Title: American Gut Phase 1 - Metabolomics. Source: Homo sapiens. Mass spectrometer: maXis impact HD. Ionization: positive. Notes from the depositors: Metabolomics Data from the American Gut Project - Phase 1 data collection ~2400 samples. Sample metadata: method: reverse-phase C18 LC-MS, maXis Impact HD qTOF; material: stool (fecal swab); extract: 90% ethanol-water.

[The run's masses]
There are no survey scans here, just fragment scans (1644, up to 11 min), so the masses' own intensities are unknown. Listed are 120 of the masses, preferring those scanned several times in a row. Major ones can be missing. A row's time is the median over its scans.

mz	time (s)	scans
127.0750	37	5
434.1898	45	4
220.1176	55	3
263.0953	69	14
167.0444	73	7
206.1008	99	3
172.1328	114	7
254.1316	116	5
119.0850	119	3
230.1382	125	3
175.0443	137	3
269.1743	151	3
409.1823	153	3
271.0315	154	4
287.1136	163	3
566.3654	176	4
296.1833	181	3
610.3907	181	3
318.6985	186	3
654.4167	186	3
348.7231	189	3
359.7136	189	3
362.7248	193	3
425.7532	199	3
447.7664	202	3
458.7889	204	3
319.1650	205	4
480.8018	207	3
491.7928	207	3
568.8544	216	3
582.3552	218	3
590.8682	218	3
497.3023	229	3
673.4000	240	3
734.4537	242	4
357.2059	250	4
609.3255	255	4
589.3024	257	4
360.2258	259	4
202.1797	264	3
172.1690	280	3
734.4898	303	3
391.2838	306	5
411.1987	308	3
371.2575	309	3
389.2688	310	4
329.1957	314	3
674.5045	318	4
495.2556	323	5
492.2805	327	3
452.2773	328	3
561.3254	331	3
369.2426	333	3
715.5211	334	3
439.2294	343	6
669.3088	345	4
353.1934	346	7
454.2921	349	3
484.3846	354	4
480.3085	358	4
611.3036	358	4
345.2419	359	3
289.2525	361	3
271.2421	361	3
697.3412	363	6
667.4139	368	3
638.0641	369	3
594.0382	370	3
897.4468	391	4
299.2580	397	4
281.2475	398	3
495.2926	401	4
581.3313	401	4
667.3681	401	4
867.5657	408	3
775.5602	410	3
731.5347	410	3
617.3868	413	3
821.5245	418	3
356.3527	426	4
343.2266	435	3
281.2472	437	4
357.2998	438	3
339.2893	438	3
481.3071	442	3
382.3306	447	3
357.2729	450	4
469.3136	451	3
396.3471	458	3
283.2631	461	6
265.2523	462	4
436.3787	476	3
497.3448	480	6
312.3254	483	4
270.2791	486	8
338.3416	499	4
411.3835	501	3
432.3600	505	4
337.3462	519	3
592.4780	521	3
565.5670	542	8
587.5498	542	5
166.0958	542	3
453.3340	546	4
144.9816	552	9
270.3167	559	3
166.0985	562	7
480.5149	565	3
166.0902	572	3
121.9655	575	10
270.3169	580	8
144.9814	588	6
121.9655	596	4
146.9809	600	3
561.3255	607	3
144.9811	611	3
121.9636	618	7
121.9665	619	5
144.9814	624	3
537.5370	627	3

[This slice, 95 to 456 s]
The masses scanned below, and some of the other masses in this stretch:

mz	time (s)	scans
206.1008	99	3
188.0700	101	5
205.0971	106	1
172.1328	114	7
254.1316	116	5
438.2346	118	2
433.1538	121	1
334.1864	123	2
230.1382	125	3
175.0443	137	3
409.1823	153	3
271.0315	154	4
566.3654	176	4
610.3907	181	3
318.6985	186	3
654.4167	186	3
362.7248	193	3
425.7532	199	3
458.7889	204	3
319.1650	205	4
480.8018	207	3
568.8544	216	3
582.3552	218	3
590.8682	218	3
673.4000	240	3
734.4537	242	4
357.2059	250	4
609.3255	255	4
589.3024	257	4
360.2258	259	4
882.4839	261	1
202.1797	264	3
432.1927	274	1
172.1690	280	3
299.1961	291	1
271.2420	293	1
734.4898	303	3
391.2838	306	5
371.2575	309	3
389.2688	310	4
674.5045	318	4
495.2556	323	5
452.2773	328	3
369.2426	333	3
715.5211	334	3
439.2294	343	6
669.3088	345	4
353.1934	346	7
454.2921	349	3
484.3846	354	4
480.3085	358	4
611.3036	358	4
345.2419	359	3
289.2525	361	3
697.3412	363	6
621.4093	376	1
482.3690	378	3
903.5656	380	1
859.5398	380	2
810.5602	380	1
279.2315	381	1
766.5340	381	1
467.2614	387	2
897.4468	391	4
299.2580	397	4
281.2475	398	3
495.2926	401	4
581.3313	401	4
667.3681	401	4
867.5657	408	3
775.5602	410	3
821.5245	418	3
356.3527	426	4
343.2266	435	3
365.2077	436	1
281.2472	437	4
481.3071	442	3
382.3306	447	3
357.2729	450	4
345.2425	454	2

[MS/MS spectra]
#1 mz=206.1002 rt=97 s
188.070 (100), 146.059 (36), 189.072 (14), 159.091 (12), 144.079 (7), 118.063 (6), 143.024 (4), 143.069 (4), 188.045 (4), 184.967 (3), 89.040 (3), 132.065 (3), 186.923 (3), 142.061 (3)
[M+H]+ of C11H12N2O2, probably Tryptophan, NC(Cc1c[nH]c2ccccc12)C(=O)O. Likely class: Indoles and derivatives. What was isolated is the M+1 isotope of that ion.

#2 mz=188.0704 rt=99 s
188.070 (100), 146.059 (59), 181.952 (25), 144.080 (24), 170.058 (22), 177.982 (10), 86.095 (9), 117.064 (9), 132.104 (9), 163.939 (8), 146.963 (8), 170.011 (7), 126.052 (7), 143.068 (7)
The ion is C11H10NO2+.

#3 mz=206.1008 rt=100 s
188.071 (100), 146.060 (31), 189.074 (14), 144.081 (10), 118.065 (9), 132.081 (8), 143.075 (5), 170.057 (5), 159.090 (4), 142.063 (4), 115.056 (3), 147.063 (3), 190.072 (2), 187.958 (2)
[M+H]+ of C11H12N2O2, probably Tryptophan, NC(Cc1c[nH]c2ccccc12)C(=O)O. Likely class: Indoles and derivatives. What was isolated is the M+1 isotope of that ion.

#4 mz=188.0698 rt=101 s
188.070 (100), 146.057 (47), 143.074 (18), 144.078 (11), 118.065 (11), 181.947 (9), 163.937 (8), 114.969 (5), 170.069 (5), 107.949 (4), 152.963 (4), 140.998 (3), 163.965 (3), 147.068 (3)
The ion is C11H10NO2+.

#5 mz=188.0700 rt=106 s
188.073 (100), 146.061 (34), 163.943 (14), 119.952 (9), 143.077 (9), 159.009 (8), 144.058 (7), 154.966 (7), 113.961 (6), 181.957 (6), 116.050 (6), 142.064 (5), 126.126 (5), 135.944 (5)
Neutral losses: CH2O2 to 142.064. By mass alone: 142.064 C10H8N+, 116.050 C8H6N+. Formula: undetermined. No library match.

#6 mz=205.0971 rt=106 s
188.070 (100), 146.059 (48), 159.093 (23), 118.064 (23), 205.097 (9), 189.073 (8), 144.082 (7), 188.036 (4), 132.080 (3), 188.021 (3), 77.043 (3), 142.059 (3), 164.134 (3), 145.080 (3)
[M+H]+ of Tryptophan (C11H12N2O2); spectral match. NC(Cc1c[nH]c2ccccc12)C(=O)O The spectrum does not separate it from O=C(O)CNCc1c[nH]c2ccccc12.
Annotated peaks: m/z 205.097 C11H13N2O2+ (precursor) | m/z 188.070 C11H10NO2+ loss of NH3 | m/z 146.059 C9H8NO+ loss of C2H5NO | m/z 132.080 C9H10N+ loss of C2H3NO2 | m/z 118.064 C8H8N+ loss of C3H5NO2

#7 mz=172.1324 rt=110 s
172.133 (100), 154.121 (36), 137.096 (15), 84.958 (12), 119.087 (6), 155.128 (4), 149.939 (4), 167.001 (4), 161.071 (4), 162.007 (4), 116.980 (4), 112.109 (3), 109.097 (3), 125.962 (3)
[M+H]+ of C9H17NO2; a weak lead is gabapentin, NCC1(CC(=O)O)CCCCC1 or something close to it.
Annotated peaks: m/z 172.133 C9H18NO2+ (precursor) | m/z 154.121 C9H16NO+ loss of H2O | m/z 137.096 C9H13O+ loss of H2O + NH3
Ranked candidates for C9H17NO2 [M+H]+: gabapentin, NCC1(CC(=O)O)CCCCC1, p=0.39 | none of these, p=0.61

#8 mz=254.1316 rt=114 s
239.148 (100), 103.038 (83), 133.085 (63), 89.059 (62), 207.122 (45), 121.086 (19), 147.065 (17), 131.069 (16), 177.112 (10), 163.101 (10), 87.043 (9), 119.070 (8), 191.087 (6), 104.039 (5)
Formula: undetermined. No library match.

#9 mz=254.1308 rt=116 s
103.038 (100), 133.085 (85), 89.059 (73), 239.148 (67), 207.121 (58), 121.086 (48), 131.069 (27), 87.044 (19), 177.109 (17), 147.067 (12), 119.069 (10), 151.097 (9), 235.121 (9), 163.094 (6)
Formula: undetermined. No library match.

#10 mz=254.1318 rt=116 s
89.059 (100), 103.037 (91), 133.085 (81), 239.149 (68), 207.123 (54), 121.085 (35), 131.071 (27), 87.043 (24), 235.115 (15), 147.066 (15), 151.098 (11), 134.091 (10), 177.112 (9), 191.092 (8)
By mass alone: 89.059 C4H9O2+. Formula: undetermined. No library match.

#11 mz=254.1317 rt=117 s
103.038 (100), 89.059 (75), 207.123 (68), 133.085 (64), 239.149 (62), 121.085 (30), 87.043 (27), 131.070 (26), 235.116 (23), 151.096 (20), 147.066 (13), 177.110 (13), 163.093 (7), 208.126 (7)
By mass alone: 87.043 C4H7O2+. Formula: undetermined. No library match.

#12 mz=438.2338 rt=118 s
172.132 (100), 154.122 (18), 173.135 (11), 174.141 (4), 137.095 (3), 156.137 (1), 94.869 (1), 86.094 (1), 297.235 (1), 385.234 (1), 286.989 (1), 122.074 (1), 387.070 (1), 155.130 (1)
Ion formula probably C20H32N5O6+. This ion alone may not settle the call.
Annotated peaks: m/z 172.132 C9H18NO2+ | m/z 154.122 C9H16NO+

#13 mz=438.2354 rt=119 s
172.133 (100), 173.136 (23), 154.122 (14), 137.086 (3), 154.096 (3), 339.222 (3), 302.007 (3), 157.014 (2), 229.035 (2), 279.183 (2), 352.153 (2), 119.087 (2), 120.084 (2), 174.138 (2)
By mass alone: 172.133 C9H18NO2+, 154.122 C9H16NO+. Formula: undetermined. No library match.

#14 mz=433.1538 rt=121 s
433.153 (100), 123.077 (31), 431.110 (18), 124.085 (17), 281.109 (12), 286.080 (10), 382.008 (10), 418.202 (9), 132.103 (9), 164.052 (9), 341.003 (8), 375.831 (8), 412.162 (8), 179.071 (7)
Formula: undetermined. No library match.

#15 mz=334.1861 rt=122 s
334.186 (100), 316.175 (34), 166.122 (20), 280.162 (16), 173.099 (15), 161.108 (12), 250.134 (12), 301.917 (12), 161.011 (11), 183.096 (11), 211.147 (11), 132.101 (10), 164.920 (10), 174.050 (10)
The ion is C15H28NO7+. This scan alone may not settle the call.

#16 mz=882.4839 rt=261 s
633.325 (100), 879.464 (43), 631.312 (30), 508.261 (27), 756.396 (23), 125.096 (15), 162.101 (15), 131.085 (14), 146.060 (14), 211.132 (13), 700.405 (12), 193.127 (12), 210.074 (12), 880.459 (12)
By mass alone: 131.085 C10H11+, 125.096 C8H13O+. Formula: undetermined. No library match.

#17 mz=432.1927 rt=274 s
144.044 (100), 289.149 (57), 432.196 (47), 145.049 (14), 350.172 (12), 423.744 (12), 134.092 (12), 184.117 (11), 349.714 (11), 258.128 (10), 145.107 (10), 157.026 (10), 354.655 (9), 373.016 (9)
Formula: undetermined. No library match.

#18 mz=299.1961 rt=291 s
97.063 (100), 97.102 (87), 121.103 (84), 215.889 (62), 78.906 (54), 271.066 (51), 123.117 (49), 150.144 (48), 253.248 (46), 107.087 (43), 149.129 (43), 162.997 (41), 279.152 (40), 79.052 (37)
Ion formula probably C18H28NaO2+. This ion alone may not settle the call.

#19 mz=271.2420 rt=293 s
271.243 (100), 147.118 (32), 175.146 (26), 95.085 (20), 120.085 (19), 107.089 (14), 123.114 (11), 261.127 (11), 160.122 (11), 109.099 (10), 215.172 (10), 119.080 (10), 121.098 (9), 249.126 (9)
Ion formula probably C20H31+.

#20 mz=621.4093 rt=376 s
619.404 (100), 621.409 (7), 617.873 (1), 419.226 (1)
Ion formula probably C30H60NaO11+. What was isolated is the M+2 isotope of that ion.

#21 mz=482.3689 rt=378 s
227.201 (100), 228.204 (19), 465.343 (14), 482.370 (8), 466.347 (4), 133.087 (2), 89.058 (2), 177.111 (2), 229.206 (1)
[M+NH4]+ of C24H48O8; probably CCCCCCCCCCCC(=O)OCCOCCOCCOCCOCCOCCO or a near isomer. Likely class: Fatty Acyls.
Annotated peaks: m/z 482.370 C24H52NO8+ (precursor) | m/z 227.201 C14H27O2+

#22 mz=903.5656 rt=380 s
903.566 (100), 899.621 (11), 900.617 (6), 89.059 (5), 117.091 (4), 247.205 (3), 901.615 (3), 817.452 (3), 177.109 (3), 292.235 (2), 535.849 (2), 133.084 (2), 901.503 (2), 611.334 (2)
Ion formula probably C45H84NaO16+. This ion alone may not settle the call.

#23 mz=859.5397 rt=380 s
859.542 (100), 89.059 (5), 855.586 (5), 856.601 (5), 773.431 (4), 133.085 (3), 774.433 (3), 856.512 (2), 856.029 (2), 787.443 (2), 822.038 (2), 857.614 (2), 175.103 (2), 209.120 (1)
Ion formula probably C43H80NaO15+. This scan alone may not settle the call.

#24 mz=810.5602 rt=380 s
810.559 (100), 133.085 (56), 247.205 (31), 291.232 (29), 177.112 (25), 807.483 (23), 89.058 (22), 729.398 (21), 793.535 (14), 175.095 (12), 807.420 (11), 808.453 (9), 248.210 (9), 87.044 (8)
Ion formula probably C41H80NO14+. This scan alone may not settle the call.

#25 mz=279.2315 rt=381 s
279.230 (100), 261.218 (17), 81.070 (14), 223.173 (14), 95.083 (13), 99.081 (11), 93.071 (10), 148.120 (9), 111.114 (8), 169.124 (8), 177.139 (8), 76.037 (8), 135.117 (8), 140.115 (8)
Ion formula probably C18H31O2+.

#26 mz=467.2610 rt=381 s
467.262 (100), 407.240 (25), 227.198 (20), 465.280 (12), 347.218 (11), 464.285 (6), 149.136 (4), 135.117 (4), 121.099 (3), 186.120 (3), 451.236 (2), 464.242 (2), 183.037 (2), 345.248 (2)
Ion formula probably C23H40NaO8+.

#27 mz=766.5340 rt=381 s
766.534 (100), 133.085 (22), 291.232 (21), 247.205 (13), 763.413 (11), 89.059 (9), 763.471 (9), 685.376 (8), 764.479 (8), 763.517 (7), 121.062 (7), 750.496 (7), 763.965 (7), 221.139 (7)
By mass alone: 89.059 C4H9O2+. Formula: undetermined. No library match.

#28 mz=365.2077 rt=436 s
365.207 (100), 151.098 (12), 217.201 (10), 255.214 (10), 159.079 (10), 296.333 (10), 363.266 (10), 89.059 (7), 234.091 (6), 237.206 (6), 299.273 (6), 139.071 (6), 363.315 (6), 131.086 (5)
The ion is C22H30NaO3+. This ion alone may not settle the call.

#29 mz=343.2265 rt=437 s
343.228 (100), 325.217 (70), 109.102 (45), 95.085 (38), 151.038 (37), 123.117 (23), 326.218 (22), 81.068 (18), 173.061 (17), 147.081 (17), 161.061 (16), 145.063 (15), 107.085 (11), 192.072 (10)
By mass alone: 123.117 C9H15+, 109.102 C8H13+, 107.085 C8H11+, 95.085 C7H11+. Formula: undetermined. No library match.

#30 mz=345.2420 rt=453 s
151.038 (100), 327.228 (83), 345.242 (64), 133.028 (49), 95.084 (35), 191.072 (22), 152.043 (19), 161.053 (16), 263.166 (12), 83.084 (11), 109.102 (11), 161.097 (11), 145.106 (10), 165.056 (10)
Ion C22H33O3+, likely [M+H]+ of C22H32O3; structure open.

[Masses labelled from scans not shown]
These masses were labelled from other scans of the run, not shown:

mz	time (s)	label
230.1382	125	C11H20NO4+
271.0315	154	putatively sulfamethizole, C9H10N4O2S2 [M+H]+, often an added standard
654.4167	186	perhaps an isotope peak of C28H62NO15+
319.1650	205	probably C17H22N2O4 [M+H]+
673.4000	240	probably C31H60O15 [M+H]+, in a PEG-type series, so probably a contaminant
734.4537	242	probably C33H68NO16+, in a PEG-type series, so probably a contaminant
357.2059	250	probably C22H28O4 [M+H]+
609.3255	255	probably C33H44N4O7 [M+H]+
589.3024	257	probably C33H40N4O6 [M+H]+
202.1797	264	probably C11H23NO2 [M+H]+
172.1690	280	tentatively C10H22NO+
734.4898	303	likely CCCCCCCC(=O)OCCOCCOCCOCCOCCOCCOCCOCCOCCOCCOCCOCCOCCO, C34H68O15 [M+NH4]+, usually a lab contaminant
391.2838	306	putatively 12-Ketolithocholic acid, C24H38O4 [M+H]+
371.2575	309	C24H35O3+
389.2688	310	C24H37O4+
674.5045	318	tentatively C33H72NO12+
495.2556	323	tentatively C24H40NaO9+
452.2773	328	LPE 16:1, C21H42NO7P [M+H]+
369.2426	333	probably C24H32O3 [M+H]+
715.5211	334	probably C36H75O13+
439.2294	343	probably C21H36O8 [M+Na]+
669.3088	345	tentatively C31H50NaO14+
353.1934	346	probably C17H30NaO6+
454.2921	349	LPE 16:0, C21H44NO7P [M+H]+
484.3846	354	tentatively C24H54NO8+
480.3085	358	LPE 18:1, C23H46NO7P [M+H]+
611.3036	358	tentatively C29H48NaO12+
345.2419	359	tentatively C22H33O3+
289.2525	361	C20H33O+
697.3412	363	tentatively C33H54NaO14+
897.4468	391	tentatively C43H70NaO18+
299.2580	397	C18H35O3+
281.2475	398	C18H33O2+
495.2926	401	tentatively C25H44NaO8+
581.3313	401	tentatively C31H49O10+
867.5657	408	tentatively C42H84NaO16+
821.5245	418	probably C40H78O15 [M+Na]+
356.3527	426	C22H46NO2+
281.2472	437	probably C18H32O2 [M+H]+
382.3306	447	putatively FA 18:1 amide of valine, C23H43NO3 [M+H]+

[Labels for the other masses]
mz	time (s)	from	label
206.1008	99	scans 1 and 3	perhaps an isotope peak of C11H13N2O2+
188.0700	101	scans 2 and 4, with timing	probably [M+H-NH3]+ of the molecule that gives 205.0971 (putatively Tryptophan or an isomer)
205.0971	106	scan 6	putatively Tryptophan or an isomer, C11H12N2O2 [M+H]+
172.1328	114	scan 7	tentatively gabapentin or an isomer, C9H17NO2 [M+H]+
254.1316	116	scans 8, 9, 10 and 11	not assigned
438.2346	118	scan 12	tentatively C20H32N5O6+
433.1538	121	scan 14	not assigned
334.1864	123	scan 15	probably C15H28NO7+
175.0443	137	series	likely an ethoxylated polymer, one of a series 44.026 Da apart in neutral mass
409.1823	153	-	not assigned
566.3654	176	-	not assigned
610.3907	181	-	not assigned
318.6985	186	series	likely an ethoxylated polymer, one of a series 44.026 Da apart in neutral mass
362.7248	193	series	likely an ethoxylated polymer, one of a series 44.026 Da apart in neutral mass
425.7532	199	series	likely an ethoxylated polymer, one of a series 44.026 Da apart in neutral mass
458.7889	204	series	likely an ethoxylated polymer, one of a series 44.026 Da apart in neutral mass
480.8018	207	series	likely an ethoxylated polymer, one of a series 44.026 Da apart in neutral mass
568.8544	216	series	likely an ethoxylated polymer, one of a series 44.026 Da apart in neutral mass
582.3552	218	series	likely an ethoxylated polymer, one of a series 44.026 Da apart in neutral mass
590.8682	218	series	likely an ethoxylated polymer, one of a series 44.026 Da apart in neutral mass
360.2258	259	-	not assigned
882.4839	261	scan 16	not assigned
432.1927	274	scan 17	not assigned
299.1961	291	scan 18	tentatively C18H28NaO2+
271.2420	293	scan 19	tentatively C20H31+
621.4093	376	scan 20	perhaps an isotope peak of C30H60NaO11+
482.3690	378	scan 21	likely CCCCCCCCCCCC(=O)OCCOCCOCCOCCOCCOCCO or an isomer, C24H48O8 [M+NH4]+, usually a lab contaminant
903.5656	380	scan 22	tentatively C45H84NaO16+
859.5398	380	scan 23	tentatively C43H80NaO15+
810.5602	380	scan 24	tentatively C41H80NO14+
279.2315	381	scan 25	tentatively C18H31O2+
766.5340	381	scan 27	not assigned
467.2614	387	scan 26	tentatively C23H40NaO8+
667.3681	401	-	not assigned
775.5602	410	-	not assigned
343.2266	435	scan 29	not assigned
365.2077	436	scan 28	probably C22H30NaO3+
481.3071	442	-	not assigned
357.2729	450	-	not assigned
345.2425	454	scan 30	probably C22H32O3 [M+H]+

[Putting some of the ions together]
- At 106 s, 2 masses probably come from one molecule, putatively Tryptophan or an isomer (C11H12N2O2): 205.0971 [M+H]+ and 188.0700 [M+H-NH3]+.